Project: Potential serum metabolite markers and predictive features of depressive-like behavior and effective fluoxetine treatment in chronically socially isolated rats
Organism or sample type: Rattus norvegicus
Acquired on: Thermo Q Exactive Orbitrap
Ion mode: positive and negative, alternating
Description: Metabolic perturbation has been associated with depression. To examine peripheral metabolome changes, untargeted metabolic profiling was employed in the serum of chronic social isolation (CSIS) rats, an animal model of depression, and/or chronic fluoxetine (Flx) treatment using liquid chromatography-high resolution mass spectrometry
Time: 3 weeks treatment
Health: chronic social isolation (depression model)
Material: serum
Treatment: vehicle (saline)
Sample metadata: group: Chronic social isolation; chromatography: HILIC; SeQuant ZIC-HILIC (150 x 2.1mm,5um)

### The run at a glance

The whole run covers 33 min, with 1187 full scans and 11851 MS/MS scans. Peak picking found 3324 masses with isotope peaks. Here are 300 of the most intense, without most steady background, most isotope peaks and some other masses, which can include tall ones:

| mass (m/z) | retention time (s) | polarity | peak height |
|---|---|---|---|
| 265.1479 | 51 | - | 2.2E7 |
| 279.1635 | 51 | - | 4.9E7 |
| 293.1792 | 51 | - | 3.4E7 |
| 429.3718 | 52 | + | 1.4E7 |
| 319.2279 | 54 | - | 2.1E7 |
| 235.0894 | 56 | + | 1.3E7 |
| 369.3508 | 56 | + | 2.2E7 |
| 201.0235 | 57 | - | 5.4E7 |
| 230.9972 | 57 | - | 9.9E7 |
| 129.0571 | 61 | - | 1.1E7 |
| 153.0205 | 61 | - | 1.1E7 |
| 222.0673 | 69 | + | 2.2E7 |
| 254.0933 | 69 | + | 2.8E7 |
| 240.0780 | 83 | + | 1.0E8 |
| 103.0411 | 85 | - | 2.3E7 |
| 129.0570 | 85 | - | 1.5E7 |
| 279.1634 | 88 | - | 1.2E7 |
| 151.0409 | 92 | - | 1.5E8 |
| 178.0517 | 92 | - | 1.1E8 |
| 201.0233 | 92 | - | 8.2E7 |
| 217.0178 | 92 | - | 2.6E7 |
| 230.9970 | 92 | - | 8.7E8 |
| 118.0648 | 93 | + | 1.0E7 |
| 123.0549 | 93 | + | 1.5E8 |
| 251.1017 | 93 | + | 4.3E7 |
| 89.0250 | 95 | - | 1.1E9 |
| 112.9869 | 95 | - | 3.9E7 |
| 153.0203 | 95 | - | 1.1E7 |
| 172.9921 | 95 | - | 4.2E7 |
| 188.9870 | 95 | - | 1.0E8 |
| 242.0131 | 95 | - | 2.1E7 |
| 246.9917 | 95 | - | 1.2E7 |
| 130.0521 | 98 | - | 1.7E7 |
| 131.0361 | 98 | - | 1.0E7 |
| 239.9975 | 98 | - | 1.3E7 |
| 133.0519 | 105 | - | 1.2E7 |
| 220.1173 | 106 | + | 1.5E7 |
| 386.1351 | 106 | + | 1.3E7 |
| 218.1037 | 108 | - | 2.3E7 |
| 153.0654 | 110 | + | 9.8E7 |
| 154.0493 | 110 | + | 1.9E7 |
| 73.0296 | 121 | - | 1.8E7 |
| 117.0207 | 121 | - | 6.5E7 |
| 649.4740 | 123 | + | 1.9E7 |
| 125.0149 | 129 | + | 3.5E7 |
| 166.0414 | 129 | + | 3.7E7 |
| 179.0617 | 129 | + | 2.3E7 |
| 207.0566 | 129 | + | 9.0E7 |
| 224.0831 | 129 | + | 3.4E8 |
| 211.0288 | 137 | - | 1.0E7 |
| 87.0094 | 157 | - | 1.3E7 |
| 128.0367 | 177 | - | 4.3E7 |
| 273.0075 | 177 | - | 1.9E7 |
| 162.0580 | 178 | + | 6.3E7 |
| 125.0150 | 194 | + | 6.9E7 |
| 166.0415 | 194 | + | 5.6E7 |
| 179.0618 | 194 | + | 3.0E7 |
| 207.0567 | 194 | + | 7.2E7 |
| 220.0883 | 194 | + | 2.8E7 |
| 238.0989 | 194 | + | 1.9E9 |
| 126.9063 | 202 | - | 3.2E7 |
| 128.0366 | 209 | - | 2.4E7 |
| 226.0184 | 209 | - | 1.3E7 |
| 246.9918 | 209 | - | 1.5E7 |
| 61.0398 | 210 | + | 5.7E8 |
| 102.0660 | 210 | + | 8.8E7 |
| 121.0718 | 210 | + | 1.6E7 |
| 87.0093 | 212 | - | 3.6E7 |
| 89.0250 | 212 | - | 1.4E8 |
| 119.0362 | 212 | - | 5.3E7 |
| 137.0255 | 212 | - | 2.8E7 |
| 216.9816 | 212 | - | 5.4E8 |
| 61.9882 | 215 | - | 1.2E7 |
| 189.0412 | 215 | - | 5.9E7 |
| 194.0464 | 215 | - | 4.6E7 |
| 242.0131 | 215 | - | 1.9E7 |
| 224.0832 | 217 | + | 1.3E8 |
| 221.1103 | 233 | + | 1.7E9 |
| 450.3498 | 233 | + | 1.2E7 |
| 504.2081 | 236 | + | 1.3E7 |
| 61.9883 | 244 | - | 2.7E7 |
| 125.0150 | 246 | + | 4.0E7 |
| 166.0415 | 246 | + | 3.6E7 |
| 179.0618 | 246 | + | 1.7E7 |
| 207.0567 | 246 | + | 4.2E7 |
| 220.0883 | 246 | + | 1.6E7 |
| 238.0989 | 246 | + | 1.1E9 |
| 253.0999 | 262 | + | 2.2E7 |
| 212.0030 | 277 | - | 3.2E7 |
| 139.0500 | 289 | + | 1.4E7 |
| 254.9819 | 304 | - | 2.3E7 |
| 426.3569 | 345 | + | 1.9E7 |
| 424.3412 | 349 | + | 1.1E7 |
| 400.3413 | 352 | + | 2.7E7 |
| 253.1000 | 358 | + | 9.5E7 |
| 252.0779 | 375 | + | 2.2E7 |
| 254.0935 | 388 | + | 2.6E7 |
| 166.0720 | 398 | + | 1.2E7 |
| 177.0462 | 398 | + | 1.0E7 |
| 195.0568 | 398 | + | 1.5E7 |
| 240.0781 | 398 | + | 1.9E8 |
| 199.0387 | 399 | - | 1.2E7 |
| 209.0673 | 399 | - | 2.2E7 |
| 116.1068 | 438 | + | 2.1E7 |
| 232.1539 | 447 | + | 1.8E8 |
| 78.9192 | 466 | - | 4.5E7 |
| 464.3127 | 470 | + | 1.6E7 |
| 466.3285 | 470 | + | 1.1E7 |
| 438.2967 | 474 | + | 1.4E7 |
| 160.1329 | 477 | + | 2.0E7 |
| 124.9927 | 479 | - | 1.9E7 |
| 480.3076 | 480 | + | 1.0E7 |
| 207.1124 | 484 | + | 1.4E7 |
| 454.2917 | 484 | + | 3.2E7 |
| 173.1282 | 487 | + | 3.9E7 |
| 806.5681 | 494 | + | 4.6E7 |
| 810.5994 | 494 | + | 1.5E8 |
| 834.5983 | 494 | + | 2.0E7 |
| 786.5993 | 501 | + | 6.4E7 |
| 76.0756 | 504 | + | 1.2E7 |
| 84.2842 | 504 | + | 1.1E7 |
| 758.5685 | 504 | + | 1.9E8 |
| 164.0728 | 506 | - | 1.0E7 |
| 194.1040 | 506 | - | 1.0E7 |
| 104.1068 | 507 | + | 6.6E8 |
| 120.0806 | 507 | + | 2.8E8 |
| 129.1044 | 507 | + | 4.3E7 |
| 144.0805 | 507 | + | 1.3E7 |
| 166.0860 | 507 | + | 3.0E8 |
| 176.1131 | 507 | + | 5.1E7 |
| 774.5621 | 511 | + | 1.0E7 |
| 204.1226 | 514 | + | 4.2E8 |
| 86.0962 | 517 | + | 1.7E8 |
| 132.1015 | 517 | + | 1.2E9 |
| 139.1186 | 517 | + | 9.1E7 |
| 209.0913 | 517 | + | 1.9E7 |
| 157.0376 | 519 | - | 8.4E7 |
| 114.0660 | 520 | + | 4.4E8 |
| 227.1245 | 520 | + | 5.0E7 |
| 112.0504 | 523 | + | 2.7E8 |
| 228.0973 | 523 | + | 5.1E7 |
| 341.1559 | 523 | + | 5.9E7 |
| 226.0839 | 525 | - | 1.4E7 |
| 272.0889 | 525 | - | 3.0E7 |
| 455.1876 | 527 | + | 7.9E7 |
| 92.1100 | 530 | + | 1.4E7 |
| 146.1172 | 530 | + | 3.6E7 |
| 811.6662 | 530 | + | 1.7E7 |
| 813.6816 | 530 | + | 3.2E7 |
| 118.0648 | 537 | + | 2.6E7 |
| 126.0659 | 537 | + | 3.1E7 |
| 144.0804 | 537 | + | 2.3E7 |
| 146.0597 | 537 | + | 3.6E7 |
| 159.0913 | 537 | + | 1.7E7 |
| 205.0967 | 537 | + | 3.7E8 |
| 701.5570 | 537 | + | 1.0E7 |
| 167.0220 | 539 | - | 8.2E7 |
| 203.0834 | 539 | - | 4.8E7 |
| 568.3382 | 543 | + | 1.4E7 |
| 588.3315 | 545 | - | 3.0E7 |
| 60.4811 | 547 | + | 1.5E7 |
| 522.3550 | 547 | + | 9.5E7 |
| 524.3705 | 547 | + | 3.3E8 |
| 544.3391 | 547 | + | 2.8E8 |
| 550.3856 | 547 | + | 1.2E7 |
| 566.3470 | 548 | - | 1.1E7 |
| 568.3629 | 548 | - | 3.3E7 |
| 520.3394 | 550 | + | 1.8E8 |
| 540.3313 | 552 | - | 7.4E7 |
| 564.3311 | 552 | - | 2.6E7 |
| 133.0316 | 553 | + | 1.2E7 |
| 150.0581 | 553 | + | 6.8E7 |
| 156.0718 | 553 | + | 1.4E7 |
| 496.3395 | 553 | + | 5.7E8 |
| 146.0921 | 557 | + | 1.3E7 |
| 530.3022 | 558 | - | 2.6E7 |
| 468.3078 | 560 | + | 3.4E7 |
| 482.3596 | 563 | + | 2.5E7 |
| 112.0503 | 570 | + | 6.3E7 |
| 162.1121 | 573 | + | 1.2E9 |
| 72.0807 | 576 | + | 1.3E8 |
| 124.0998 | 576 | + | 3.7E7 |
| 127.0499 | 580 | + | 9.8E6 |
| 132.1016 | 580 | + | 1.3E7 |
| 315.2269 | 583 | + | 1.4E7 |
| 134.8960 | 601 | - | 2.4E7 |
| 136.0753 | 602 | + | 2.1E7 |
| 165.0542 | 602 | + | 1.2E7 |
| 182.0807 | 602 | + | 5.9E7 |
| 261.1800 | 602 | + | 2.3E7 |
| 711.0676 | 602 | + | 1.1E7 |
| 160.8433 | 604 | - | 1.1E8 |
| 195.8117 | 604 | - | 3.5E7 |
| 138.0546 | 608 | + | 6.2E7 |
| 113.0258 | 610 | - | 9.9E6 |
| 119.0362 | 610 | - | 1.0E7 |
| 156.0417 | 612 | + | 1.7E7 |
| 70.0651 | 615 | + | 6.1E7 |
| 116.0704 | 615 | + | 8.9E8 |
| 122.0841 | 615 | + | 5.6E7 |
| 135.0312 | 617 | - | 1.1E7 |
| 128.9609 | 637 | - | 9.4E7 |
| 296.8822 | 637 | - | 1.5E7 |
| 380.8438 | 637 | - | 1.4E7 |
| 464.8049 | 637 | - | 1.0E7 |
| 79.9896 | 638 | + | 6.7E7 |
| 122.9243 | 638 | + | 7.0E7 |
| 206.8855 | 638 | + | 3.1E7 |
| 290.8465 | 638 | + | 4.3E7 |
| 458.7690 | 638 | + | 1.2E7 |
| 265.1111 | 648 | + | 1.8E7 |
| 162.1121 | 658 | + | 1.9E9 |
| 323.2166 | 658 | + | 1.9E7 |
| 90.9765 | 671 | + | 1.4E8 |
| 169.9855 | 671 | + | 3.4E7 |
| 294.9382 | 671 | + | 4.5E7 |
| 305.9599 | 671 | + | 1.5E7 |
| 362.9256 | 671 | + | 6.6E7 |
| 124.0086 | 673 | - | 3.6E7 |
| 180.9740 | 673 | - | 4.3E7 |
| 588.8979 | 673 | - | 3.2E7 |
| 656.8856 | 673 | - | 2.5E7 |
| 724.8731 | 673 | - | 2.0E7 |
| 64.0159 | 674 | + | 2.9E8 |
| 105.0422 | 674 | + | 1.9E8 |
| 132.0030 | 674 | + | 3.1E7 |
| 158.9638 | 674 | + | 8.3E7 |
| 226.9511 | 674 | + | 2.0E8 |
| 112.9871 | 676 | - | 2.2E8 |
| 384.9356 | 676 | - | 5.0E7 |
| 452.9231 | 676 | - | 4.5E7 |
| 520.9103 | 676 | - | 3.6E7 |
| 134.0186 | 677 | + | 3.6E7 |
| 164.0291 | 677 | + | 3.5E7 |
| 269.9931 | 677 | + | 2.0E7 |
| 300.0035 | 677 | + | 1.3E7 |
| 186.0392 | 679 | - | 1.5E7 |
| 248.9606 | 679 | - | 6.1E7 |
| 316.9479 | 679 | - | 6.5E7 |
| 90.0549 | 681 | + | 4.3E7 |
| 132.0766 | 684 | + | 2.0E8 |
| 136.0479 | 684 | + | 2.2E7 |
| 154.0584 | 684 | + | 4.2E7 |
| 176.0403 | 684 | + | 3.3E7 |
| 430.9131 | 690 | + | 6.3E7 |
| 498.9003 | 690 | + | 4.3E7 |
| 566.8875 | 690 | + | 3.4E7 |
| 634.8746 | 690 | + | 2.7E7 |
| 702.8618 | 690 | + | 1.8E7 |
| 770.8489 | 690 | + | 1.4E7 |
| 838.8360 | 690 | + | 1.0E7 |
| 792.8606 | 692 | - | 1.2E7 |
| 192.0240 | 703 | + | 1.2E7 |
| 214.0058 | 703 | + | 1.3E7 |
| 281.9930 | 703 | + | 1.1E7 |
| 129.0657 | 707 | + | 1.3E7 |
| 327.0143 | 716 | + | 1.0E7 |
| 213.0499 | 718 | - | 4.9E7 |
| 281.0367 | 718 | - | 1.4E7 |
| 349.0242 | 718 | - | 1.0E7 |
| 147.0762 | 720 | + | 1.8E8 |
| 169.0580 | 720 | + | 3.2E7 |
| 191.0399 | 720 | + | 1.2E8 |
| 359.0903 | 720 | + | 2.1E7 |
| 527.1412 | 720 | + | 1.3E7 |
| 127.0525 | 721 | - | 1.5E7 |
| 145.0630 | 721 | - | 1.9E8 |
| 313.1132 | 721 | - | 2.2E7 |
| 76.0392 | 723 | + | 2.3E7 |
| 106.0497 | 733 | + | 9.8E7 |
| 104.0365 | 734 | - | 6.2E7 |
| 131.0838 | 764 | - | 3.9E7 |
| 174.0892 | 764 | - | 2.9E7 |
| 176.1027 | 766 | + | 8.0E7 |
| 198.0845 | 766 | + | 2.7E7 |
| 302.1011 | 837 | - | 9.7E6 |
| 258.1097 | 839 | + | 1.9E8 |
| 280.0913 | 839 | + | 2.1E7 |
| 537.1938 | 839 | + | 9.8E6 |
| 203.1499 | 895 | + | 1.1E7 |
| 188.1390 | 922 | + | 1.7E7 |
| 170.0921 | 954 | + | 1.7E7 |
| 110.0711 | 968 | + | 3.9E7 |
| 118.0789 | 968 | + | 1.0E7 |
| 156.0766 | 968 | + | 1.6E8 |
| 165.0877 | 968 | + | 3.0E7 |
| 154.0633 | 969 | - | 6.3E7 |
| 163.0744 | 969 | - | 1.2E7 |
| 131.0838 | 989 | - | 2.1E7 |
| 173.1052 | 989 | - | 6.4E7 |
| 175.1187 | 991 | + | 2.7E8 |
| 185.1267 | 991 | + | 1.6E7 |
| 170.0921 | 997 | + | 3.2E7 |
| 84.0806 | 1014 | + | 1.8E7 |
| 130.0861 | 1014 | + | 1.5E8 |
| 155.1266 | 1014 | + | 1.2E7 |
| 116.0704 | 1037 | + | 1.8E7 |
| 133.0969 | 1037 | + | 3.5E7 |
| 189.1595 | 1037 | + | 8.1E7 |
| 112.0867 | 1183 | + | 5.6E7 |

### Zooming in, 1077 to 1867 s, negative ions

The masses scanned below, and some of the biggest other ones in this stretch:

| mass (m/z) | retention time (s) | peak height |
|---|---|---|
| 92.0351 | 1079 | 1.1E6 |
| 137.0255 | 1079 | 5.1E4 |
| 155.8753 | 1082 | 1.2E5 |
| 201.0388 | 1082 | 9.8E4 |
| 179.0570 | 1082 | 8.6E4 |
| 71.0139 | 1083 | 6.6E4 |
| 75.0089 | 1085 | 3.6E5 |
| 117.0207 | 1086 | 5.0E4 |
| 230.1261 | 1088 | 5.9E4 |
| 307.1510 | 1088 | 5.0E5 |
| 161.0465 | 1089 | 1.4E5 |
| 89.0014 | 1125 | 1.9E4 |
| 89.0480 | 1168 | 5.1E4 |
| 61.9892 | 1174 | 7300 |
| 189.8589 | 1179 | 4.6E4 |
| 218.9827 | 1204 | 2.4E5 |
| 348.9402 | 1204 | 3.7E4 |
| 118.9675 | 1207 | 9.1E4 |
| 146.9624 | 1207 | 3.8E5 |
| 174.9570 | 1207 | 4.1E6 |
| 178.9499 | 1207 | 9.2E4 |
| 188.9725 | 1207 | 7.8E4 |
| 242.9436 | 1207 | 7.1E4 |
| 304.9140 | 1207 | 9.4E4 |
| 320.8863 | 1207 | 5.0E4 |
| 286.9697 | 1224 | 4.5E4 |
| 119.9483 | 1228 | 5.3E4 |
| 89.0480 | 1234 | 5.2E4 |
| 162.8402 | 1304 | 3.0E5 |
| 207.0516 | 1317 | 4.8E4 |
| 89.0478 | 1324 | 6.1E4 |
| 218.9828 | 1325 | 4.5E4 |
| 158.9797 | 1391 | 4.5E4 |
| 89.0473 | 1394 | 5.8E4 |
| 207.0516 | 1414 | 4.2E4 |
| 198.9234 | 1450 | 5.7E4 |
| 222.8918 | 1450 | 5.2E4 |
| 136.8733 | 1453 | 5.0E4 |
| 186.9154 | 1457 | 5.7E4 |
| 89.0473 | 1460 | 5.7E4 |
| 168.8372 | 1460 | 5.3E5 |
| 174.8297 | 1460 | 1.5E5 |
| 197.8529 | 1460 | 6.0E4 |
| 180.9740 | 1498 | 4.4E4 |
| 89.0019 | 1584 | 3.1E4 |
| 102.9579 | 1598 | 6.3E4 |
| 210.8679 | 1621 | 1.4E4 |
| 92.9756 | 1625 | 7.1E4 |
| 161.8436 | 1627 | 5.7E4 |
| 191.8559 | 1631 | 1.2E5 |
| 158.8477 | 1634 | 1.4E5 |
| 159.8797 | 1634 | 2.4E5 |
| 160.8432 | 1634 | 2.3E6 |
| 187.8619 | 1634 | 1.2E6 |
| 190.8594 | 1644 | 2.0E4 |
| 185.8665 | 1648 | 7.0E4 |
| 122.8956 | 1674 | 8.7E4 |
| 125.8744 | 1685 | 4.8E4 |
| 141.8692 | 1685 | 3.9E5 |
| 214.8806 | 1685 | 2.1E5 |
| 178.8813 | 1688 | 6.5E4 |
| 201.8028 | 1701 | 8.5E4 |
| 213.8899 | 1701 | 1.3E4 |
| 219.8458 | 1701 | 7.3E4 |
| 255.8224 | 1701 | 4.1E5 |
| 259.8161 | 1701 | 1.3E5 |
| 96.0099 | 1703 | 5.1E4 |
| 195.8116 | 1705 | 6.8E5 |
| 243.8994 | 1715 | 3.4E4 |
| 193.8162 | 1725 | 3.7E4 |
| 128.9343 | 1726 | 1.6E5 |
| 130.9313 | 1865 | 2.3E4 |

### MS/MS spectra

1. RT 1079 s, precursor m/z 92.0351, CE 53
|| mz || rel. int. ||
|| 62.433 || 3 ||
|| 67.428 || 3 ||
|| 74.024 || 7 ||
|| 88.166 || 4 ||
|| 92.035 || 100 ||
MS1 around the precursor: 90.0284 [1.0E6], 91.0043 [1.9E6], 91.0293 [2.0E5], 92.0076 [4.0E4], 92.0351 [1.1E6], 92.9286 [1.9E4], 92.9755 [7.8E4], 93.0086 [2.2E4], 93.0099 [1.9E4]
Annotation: The ion is C2H6NO3-. This scan alone may not settle the call.

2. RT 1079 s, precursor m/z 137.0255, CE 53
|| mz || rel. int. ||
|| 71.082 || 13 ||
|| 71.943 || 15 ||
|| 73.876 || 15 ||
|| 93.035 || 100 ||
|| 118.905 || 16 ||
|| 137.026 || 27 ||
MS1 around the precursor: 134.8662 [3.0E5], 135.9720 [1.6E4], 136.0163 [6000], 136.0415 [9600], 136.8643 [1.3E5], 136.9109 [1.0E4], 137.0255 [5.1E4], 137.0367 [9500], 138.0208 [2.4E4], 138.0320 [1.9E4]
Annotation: Precursor loses CO2 to 93.035. The spectrum may be mixed.

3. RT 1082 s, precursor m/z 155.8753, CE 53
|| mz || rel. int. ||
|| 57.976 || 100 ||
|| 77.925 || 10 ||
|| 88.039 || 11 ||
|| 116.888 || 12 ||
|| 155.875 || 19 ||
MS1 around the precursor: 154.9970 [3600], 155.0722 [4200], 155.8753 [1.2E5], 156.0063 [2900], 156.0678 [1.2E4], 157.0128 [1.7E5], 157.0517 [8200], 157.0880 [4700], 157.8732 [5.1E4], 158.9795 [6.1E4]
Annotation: Reads as inorganic or metal-containing ion.

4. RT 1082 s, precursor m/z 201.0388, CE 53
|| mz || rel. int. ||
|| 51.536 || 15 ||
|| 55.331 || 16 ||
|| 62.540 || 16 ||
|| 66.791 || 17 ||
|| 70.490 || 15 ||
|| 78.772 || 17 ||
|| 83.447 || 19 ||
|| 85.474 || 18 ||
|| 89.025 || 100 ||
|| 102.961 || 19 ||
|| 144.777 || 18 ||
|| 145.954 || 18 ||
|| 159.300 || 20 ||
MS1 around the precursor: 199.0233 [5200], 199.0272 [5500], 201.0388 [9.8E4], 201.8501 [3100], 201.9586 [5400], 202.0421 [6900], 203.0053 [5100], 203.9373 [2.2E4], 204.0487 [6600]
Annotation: Tentative composition C7H6N4NaO2-. This ion alone may not settle the call. Much of the strong signal is not assigned to this ion.

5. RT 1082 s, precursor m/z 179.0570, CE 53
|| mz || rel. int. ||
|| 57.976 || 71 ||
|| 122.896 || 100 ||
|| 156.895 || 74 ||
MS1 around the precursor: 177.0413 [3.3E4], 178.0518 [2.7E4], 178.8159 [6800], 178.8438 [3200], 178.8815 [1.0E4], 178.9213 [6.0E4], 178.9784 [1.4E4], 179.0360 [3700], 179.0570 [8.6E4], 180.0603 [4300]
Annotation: Tentative composition C7H7N4O2-. This scan alone may not settle the call. Much of the strong signal is not assigned to this ion. The spectrum may be mixed.

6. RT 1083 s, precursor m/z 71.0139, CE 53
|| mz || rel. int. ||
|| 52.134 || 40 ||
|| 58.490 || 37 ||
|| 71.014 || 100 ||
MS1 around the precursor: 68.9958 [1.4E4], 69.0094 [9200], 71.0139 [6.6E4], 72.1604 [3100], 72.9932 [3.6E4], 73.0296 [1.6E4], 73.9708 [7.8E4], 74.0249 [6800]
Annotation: Tentative composition C3H3O2-. Possibly formed in the source.

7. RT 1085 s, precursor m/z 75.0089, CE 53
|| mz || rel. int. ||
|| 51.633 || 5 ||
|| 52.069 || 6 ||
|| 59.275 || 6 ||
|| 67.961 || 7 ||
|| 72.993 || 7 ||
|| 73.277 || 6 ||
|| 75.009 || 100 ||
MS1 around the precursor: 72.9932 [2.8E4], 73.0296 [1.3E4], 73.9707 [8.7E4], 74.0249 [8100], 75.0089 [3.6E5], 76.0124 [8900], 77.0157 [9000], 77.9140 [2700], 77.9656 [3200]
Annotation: Tentative composition C2H3O3-.

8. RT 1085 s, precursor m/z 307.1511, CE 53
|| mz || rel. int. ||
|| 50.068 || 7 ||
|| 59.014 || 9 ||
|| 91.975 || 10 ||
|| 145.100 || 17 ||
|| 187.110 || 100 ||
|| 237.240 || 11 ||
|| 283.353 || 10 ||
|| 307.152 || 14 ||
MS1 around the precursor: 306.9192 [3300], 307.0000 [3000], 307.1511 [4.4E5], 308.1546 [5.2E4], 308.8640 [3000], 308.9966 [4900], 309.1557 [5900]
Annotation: C12H23N2O7-; most likely C12H24N2O7 as [M-H]-. No structure assigned. This scan alone may not settle the call.
Candidates for C12H24N2O7 [M-H]-, with the chance of each:
  NC(CCCCNC1OC(CO)C(O)C(O)C1O)C(=O)O, p=0.15
  fructosyl-lysine, NC(CCCCNCC(=O)C(O)C(O)C(O)CO)C(=O)O, p=0.11
  NC(CCCCNC(C=O)C(O)C(O)C(O)CO)C(=O)O, p=0.06
  not listed, p=0.68
Peak formulas, by exact mass:
  59.014: C2H3O2-
  187.110: C8H15N2O3-
  307.152: C12H23N2O7- precursor

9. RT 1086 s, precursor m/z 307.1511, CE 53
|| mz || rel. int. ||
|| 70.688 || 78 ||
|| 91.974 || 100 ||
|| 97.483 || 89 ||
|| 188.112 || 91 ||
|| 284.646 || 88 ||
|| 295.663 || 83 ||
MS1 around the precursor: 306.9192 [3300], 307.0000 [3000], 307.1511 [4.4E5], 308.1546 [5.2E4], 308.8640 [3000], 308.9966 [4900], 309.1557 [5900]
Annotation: The ion is C12H23N2O7-. This scan alone may not settle the call. Much of the strong signal is not assigned to this ion.

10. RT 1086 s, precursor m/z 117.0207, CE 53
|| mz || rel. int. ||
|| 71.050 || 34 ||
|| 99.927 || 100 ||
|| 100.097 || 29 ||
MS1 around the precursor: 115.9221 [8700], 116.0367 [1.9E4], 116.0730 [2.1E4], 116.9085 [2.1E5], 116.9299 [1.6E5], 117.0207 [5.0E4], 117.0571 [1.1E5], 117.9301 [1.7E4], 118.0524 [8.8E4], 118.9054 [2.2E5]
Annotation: Tentative composition C5HN4-. This ion alone may not settle the call. Much of the strong signal is not assigned to this ion. The spectrum may be mixed.

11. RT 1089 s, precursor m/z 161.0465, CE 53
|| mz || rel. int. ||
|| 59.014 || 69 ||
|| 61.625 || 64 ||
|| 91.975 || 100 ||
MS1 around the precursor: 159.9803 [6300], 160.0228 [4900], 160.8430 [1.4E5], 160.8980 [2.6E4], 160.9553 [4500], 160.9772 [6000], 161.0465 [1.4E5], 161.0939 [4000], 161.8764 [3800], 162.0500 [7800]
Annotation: Tentative composition C7H5N4O-. This ion alone may not settle the call. The spectrum may be mixed.

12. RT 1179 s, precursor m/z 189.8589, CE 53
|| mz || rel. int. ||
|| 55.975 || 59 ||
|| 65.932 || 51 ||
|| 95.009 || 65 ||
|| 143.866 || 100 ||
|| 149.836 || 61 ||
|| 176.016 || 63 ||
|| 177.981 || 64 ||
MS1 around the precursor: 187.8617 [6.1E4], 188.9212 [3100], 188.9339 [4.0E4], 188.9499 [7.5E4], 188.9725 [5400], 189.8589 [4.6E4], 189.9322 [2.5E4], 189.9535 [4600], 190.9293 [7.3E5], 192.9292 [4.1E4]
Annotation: Reads as inorganic or metal-containing ion.

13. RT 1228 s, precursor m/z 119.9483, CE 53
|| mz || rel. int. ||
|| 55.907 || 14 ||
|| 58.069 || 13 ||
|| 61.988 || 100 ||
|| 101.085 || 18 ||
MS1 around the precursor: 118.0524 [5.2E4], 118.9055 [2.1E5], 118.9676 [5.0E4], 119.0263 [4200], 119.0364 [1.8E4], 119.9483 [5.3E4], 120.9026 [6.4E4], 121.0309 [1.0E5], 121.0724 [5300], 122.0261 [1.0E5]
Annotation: Reads as inorganic or metal-containing ion.

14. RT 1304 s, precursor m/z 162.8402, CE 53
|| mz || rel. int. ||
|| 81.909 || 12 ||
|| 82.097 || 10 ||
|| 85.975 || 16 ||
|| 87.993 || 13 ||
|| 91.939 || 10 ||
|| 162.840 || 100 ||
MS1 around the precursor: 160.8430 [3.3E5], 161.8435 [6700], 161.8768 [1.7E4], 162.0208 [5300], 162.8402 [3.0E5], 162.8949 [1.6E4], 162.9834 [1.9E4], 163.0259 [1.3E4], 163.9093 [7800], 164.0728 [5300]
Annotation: Reads as inorganic or metal-containing ion.

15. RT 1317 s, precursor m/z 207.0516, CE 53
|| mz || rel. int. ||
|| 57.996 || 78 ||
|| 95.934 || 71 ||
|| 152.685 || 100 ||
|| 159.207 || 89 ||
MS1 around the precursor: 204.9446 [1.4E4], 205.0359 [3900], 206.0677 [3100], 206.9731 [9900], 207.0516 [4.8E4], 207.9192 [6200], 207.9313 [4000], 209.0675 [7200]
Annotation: Tentative composition C8H15O2S2-. Much of the strong signal is not assigned to this ion.

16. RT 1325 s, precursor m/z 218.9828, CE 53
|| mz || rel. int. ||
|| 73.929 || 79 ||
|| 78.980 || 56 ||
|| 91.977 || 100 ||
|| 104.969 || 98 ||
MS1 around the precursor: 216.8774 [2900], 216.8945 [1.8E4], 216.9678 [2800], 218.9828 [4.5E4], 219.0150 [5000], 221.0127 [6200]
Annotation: Reads as inorganic or metal-containing ion.

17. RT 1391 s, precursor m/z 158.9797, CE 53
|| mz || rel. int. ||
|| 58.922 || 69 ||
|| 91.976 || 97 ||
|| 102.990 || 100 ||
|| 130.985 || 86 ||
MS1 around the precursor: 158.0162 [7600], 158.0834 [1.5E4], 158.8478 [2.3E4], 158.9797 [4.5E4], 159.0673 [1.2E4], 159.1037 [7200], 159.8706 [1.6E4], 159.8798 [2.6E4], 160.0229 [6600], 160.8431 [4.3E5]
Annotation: Reads as inorganic or metal-containing ion.

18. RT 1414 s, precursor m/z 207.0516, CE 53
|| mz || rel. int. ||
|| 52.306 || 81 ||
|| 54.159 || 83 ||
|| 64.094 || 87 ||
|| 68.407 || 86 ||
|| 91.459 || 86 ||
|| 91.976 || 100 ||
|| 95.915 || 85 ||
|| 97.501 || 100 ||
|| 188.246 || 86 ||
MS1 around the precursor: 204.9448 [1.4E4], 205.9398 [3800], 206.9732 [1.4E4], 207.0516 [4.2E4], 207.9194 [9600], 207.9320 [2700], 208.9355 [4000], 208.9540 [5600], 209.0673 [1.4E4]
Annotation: Tentative composition C8H15O2S2-. Much of the strong signal is not assigned to this ion.

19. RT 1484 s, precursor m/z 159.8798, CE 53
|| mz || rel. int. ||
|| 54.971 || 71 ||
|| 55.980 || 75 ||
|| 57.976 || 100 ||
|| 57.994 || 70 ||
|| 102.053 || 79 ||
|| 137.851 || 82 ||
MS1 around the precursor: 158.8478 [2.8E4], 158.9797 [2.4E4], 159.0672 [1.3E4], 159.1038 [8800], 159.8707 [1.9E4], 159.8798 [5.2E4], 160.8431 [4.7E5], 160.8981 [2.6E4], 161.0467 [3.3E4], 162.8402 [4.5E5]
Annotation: Reads as inorganic or metal-containing ion.

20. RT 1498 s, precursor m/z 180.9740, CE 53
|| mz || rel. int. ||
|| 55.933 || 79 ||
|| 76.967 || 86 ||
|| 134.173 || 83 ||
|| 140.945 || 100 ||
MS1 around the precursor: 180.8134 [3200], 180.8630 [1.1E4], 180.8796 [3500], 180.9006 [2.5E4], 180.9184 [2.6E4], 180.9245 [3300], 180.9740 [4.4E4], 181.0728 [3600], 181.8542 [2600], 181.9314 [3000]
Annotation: Reads as inorganic or metal-containing ion. The spectrum may be mixed.

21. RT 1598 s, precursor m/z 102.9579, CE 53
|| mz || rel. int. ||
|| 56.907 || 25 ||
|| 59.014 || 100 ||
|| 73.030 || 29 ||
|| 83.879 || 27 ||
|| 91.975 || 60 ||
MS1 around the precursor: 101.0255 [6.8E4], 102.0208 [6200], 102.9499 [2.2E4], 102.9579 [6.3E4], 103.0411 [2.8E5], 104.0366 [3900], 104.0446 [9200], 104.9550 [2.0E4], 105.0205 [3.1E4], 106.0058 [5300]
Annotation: Unassigned. The spectrum may be mixed.

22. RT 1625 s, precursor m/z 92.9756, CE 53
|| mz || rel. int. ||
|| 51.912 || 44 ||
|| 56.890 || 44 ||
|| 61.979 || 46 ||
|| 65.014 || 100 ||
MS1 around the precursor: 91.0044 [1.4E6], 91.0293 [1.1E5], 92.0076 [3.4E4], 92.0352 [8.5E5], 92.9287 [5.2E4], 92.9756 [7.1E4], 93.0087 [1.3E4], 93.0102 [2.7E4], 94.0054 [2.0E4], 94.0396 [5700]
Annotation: Reads as inorganic or metal-containing ion. The spectrum may be mixed.

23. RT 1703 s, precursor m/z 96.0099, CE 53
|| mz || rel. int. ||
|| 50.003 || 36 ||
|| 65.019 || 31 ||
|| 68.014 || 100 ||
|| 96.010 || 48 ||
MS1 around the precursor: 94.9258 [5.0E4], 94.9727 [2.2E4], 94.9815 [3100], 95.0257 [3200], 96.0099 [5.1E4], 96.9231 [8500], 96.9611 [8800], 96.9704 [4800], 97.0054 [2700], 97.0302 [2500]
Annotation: The ion is C4H2NO2-.
Peak formulas, by exact mass:
  50.003: C3N- loss of CH2O2
  68.014: C3H2NO- loss of CO
  96.010: C4H2NO2- precursor

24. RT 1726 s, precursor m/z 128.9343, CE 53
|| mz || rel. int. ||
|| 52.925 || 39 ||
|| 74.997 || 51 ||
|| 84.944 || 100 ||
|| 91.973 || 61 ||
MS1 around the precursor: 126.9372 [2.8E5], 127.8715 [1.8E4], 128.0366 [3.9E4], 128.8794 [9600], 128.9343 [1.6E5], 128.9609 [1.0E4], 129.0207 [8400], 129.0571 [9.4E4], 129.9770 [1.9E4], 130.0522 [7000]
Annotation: Reads as inorganic or metal-containing ion.

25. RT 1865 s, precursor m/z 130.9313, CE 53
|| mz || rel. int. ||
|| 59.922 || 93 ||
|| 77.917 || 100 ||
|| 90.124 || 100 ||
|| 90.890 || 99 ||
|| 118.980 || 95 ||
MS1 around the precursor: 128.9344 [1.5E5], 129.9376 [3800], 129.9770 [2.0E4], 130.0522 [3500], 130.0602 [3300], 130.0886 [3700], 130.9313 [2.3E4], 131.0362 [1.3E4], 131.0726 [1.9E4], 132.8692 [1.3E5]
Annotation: Reads as inorganic or metal-containing ion. The spectrum may be mixed.

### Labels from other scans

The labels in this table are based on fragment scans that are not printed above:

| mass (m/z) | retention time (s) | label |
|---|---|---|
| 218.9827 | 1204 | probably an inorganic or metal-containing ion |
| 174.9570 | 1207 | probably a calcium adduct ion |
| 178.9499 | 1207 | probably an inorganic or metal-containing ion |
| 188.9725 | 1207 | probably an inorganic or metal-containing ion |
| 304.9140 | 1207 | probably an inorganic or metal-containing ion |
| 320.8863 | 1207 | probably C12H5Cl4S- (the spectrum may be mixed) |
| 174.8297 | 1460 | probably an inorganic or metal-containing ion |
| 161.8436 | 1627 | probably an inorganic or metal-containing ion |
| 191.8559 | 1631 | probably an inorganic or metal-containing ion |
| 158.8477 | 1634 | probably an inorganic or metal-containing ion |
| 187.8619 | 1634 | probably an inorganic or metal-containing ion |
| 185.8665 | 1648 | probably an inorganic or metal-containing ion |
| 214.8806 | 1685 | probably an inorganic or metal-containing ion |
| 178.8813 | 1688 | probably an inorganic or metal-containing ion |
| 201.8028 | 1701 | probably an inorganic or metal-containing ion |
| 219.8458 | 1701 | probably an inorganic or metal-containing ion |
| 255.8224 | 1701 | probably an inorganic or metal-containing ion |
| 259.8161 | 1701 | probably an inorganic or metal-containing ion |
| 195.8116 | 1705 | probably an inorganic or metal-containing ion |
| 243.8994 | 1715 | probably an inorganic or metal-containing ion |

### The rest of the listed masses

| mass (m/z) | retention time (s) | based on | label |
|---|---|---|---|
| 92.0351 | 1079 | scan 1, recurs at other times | probably C2H6NO3- (perhaps background, or a peak's tail) |
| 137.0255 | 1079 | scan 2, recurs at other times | not assigned (perhaps background, or a peak's tail) |
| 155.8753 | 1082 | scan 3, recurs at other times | probably an inorganic or metal-containing ion (perhaps background, or a peak's tail) |
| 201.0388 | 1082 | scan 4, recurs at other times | tentatively C7H6N4NaO2- (the spectrum may be mixed) (perhaps background, or a peak's tail) |
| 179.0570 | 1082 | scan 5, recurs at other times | tentatively C7H7N4O2- (the spectrum may be mixed) (perhaps background, or a peak's tail) |
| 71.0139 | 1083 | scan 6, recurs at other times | tentatively C3H3O2- (perhaps background, or a peak's tail) |
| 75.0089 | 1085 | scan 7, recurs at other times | tentatively C2H3O3- (perhaps background, or a peak's tail) |
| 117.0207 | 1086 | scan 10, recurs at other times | tentatively C5HN4- (the spectrum may be mixed) (perhaps background, or a peak's tail) |
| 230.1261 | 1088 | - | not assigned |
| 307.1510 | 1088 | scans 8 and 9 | probably C12H24N2O7 [M-H]- |
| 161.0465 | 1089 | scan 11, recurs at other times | tentatively C7H5N4O- (the spectrum may be mixed) (perhaps background, or a peak's tail) |
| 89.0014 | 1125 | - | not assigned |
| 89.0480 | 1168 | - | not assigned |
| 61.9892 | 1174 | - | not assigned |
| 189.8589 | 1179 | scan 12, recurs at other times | probably an inorganic or metal-containing ion (perhaps background, or a peak's tail) |
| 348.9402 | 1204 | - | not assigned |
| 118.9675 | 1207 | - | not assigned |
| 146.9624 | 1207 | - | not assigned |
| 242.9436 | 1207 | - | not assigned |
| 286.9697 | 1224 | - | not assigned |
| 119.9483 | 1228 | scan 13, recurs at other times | probably an inorganic or metal-containing ion (perhaps background, or a peak's tail) |
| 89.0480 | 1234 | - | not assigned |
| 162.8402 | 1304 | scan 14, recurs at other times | probably an inorganic or metal-containing ion (perhaps background, or a peak's tail) |
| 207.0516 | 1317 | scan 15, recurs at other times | tentatively C8H15O2S2- (the spectrum may be mixed) (perhaps background, or a peak's tail) |
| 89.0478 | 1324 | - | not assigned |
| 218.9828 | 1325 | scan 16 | probably an inorganic or metal-containing ion |
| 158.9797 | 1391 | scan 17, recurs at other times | probably an inorganic or metal-containing ion (perhaps background, or a peak's tail) |
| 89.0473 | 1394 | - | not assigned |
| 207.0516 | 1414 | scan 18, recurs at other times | tentatively C8H15O2S2- (the spectrum may be mixed) (perhaps background, or a peak's tail) |
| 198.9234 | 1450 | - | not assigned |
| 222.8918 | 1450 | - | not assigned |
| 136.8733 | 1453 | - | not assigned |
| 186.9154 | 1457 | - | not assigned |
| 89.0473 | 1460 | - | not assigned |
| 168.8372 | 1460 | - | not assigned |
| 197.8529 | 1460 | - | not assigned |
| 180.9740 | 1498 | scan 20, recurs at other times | probably an inorganic or metal-containing ion (perhaps background, or a peak's tail) |
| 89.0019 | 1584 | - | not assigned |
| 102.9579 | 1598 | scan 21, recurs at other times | not assigned (perhaps background, or a peak's tail) |
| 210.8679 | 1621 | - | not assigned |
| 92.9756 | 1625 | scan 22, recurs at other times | probably an inorganic or metal-containing ion (perhaps background, or a peak's tail) |
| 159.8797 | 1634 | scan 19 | probably an inorganic or metal-containing ion |
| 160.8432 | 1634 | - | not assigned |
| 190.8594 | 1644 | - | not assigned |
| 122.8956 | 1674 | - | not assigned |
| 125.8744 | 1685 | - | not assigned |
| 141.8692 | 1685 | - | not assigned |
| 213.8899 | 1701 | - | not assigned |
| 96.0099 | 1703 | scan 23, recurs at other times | C4H2NO2- (perhaps background, or a peak's tail) |
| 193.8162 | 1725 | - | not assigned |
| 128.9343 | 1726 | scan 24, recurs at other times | probably an inorganic or metal-containing ion (perhaps background, or a peak's tail) |
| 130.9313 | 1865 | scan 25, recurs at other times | probably an inorganic or metal-containing ion (perhaps background, or a peak's tail) |